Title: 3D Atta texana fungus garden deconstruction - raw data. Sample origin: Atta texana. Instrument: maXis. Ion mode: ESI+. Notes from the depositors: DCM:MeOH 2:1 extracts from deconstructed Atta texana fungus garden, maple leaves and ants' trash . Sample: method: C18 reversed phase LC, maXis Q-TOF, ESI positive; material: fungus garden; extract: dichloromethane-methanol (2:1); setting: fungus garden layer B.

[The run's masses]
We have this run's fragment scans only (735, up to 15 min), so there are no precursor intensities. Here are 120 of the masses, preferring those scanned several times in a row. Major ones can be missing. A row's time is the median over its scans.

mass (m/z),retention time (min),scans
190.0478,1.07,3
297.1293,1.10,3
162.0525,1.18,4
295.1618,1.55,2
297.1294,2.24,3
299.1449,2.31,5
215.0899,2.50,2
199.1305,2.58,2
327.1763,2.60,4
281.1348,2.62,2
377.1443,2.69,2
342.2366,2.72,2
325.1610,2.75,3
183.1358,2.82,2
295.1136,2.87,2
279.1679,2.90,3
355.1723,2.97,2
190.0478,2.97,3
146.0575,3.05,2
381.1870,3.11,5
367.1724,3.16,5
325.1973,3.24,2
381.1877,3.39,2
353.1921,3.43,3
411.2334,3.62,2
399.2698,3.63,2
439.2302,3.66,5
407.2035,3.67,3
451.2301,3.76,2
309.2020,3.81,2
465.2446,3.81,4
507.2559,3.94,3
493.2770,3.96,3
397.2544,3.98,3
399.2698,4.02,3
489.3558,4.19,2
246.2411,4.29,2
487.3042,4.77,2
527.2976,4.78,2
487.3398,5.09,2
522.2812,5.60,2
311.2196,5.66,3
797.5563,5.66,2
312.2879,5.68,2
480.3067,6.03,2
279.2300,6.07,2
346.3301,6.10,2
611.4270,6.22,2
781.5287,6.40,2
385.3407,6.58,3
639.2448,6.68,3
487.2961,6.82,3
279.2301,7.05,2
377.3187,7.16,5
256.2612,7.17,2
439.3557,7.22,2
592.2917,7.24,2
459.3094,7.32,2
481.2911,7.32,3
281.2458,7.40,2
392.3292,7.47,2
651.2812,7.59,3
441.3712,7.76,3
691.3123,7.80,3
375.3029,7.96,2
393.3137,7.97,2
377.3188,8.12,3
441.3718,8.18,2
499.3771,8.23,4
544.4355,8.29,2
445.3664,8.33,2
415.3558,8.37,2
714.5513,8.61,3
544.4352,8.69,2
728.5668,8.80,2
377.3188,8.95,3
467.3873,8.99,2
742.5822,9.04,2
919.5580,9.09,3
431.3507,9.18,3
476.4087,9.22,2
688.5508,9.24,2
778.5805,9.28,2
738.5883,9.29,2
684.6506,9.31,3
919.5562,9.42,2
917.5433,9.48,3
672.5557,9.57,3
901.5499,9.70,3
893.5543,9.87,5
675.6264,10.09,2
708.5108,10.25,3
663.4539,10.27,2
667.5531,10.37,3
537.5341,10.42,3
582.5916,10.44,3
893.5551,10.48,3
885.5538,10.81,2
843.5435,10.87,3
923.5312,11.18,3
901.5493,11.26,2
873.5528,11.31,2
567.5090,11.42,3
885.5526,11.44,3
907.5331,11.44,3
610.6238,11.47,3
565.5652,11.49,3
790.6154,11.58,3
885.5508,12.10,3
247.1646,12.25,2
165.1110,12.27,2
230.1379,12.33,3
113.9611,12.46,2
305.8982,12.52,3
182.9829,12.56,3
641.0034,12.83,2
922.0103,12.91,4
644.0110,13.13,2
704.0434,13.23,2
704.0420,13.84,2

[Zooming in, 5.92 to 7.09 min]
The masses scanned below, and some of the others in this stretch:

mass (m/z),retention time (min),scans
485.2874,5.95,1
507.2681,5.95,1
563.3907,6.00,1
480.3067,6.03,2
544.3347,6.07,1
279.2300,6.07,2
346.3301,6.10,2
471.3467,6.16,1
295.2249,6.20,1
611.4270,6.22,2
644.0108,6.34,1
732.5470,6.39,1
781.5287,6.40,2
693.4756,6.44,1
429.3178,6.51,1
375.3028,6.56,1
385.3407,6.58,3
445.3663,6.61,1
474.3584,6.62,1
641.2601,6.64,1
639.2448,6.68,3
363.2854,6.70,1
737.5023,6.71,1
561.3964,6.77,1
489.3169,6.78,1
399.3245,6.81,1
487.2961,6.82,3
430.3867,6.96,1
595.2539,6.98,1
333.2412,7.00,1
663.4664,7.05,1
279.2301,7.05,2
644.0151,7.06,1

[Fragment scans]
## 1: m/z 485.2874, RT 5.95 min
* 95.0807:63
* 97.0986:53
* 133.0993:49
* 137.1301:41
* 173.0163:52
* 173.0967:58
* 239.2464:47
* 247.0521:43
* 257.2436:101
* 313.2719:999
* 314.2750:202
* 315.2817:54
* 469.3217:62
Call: Probably LPG 16:0, C22H45O9P, as [M+H]+.
Fragment ions: 173.0967 C12H13O+; 313.2719 C19H37O3+

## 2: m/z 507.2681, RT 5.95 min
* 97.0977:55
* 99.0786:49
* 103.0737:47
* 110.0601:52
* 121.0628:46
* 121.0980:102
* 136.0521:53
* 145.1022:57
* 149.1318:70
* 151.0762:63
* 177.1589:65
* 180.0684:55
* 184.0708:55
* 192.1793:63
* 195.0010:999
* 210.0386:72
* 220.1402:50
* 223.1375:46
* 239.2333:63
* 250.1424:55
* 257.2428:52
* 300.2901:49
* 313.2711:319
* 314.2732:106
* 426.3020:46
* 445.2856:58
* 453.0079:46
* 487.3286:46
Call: Comes out with scan 1, and together they fit one molecule, C22H45O9P, as [M+H]+ there and [M+Na]+ here. So this ion is probably C22H45NaO9P+.

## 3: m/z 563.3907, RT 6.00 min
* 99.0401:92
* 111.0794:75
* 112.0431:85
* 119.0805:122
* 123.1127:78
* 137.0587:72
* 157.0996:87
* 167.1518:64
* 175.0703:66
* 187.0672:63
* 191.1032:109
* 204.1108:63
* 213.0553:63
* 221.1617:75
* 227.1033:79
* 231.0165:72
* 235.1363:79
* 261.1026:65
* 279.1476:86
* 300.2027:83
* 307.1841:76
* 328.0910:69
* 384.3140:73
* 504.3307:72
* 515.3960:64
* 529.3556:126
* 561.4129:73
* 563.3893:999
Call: Composition C31H56NaO7+; not identified further. This ion alone may not settle the call.

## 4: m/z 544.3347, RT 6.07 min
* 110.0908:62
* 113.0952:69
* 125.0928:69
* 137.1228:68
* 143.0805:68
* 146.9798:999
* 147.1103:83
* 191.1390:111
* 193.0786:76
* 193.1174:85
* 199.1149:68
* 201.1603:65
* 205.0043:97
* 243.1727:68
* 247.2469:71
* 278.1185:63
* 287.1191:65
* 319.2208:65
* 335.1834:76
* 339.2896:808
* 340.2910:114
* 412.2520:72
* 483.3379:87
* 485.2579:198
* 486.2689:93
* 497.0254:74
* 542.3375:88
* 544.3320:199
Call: Best ion formula, uncertain: C26H52NNaO7P+.

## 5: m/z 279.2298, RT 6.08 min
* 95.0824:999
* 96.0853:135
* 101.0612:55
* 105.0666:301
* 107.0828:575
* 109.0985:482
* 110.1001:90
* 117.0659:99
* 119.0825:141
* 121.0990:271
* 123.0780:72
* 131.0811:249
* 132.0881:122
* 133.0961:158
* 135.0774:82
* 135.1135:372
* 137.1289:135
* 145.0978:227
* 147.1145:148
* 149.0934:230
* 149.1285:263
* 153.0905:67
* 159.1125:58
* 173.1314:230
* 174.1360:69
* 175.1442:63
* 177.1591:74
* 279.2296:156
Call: Composition C18H31O2+; not identified further. A better scan would help confirm this. Much of the strong signal is not assigned to this ion.

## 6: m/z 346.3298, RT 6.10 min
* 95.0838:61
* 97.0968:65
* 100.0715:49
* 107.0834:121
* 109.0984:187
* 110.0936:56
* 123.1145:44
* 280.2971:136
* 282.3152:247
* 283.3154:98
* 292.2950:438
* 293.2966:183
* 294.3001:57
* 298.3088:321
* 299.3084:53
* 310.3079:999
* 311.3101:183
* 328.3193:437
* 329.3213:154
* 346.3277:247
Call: Composition C20H44NO3+; not identified further. A better scan would help confirm this.

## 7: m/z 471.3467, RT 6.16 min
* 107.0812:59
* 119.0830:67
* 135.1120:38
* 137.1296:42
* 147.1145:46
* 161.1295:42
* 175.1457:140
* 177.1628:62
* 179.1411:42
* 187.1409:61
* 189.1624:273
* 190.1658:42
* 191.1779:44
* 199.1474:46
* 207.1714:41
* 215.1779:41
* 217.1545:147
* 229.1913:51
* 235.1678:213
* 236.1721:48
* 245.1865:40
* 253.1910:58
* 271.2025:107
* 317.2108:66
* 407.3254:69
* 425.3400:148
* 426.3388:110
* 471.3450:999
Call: Composition C30H47O4+; not identified further. A better scan would help confirm this.

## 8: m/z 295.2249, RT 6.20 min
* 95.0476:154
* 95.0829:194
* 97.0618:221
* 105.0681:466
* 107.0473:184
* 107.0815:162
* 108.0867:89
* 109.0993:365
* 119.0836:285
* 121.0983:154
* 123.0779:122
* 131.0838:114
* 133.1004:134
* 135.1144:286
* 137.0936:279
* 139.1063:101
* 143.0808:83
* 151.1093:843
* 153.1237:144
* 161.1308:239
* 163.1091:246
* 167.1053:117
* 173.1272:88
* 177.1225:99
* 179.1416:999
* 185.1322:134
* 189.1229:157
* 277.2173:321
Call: Composition C18H31O3+; not identified further. A better scan would help confirm this. Much of the strong signal is not assigned to this ion.

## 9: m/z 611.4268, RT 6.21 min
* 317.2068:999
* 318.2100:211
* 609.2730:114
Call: Best ion formula, uncertain: C36H60NaO6+.
Fragment ions: 317.2068 C18H30NaO3+

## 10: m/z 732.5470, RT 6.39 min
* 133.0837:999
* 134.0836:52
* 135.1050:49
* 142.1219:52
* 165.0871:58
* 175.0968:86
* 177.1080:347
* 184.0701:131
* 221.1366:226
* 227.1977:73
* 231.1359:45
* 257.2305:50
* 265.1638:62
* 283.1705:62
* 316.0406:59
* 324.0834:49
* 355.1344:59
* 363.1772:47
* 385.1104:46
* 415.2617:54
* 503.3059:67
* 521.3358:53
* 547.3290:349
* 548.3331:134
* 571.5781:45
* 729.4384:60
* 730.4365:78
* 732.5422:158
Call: Best ion formula, uncertain: C36H78NO13+. A better scan would help confirm this. Much of the strong signal is not assigned to this ion.

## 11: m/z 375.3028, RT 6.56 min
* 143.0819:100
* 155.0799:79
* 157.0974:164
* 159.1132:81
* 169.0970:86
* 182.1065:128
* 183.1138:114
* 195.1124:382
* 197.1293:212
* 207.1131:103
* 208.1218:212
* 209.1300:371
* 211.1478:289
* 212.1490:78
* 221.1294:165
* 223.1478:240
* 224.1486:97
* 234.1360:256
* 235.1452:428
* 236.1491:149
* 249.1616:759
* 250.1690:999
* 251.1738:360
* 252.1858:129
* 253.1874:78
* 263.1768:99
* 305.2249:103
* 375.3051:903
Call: Best ion formula, uncertain: C28H39+. A better scan would help confirm this. Much of the strong signal is not assigned to this ion.

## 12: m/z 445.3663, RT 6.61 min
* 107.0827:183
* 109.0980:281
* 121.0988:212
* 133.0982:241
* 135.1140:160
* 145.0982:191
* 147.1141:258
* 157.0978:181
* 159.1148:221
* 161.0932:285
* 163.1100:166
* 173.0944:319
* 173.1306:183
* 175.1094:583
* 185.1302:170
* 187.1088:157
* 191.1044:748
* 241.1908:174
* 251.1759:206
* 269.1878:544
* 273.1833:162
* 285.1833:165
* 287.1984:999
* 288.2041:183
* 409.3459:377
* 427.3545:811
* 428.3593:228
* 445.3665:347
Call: Composition C29H49O3+; not identified further. A better scan would help confirm this. Much of the strong signal is not assigned to this ion.

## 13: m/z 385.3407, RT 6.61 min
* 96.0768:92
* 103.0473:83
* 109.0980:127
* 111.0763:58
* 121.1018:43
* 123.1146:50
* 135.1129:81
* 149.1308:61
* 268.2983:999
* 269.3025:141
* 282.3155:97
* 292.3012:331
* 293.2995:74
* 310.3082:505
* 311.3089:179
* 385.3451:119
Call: Best ion formula, uncertain: C22H45N2O3+. A better scan would help confirm this.

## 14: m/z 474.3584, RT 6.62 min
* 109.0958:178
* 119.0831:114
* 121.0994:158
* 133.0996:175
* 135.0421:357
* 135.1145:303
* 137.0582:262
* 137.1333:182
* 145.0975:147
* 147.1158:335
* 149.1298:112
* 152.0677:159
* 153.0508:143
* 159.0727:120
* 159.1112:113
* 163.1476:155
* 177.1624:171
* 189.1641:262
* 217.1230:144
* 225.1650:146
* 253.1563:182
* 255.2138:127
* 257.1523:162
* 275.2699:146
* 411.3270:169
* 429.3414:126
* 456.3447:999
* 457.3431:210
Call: Best ion formula, uncertain: C29H48NO4+.

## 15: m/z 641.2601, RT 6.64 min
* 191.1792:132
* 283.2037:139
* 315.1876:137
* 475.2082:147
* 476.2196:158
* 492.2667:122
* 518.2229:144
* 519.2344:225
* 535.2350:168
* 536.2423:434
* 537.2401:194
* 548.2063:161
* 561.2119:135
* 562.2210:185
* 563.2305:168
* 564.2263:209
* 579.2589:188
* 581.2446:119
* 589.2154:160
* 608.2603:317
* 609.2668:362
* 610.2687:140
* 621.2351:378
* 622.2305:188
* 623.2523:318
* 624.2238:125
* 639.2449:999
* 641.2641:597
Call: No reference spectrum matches. Candidate ion formulas, none certain: C32H38FN4O9+ 0.45; C33H39F2N4O5S+ 0.45. Neutral losses: H2O to 623.2523.

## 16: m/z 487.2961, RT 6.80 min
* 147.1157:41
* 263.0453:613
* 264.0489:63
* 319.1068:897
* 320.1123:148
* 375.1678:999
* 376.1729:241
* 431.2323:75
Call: Composition C29H44O4P+; not identified further. A better scan would help confirm this.

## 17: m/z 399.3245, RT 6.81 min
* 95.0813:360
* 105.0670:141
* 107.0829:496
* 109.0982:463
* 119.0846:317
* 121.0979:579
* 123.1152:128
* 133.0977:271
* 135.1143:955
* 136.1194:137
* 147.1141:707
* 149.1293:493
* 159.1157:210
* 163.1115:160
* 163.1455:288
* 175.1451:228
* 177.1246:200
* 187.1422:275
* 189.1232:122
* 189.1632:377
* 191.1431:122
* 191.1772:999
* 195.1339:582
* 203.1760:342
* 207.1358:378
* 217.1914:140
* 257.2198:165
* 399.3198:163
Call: Best ion formula, uncertain: C27H43O2+. A better scan would help confirm this. Much of the strong signal is not assigned to this ion.

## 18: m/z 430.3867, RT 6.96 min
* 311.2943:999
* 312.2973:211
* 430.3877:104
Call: Tentatively bis(2-hydroxyethyl)-methyl-(2-octadecanoyloxyethyl)azanium, CCCCCCCCCCCCCCCCCC(=O)OCC[N+](C)(CCO)CCO or a related isomer (C25H52NO4, [M]+).
Fragment ions: 311.2943 C20H39O2+; 430.3877 C25H52NO4+ precursor

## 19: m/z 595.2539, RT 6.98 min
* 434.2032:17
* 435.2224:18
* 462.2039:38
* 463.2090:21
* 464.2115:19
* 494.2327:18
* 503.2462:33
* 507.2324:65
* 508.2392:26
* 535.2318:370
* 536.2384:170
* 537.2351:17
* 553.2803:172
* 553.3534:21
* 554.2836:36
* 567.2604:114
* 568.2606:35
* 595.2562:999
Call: Ion C34H35N4O6+, likely [M+H]+ of C34H34N4O6; structure open.
Fragment ions: 464.2115 C33H26N3+; 494.2327 C32H32NO4+; 503.2462 C32H31N4O2+; 535.2318 C32H31N4O4+; 567.2604 C33H35N4O5+; 595.2562 C34H35N4O6+ precursor

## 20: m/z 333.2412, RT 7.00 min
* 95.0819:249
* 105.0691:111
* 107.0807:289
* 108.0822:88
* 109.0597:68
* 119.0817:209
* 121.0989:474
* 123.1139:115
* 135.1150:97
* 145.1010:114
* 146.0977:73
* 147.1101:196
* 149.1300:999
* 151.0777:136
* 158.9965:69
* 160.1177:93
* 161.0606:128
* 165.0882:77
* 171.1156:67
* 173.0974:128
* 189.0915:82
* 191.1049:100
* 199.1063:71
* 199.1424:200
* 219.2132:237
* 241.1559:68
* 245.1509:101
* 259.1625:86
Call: Best ion formula, uncertain: C21H33O3+. Much of the strong signal is not assigned to this ion.

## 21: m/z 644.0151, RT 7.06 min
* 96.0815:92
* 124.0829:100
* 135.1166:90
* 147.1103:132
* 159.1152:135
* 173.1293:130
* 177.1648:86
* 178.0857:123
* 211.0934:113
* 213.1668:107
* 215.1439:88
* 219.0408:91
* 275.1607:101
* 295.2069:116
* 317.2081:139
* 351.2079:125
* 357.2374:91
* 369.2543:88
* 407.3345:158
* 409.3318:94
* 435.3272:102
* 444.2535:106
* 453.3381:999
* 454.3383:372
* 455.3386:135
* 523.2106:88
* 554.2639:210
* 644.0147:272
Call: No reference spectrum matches. No confident formula. Low-mass fragments fit 135.1166 C10H15+, 96.0815 C6H10N+.

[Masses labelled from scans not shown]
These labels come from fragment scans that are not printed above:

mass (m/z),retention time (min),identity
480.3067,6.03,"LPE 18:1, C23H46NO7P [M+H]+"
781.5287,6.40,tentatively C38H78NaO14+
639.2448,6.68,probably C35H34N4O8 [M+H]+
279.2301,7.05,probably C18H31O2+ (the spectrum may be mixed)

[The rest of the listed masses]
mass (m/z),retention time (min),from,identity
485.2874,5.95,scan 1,"likely LPG 16:0, C22H45O9P [M+H]+"
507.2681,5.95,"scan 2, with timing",probably [M+Na]+ of the molecule that gives 485.2874 (likely LPG 16:0)
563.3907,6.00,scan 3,probably C31H56NaO7+
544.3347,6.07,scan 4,tentatively C26H52NNaO7P+
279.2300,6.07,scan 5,probably C18H31O2+ (the spectrum may be mixed)
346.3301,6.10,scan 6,probably C20H44NO3+
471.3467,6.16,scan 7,probably C30H47O4+
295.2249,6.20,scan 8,probably C18H31O3+ (the spectrum may be mixed)
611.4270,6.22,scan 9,tentatively C36H60NaO6+
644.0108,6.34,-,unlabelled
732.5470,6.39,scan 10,tentatively C36H78NO13+ (the spectrum may be mixed)
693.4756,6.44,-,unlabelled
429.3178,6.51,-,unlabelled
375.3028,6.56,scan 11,tentatively C28H39+ (the spectrum may be mixed)
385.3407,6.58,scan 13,tentatively C22H45N2O3+
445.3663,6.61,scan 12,probably C29H49O3+ (the spectrum may be mixed)
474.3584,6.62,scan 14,tentatively C29H48NO4+
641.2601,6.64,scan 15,unlabelled
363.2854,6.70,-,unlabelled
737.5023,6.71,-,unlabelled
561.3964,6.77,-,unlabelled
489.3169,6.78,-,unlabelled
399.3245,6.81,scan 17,tentatively C27H43O2+ (the spectrum may be mixed)
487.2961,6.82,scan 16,probably C29H44O4P+
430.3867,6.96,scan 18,"tentatively bis(2-hydroxyethyl)-methyl-(2-octadecanoyloxyethyl)azanium or an isomer, C25H52NO4 [M]+, usually a lab contaminant"
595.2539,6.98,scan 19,probably C34H34N4O6 [M+H]+
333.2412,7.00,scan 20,tentatively C21H33O3+ (the spectrum may be mixed)
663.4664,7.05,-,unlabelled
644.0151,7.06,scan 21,unlabelled

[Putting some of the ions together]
- At 5.95 min, 2 masses probably come from one molecule, likely LPG 16:0 (C22H45O9P): 485.2874 [M+H]+ and 507.2681 [M+Na]+.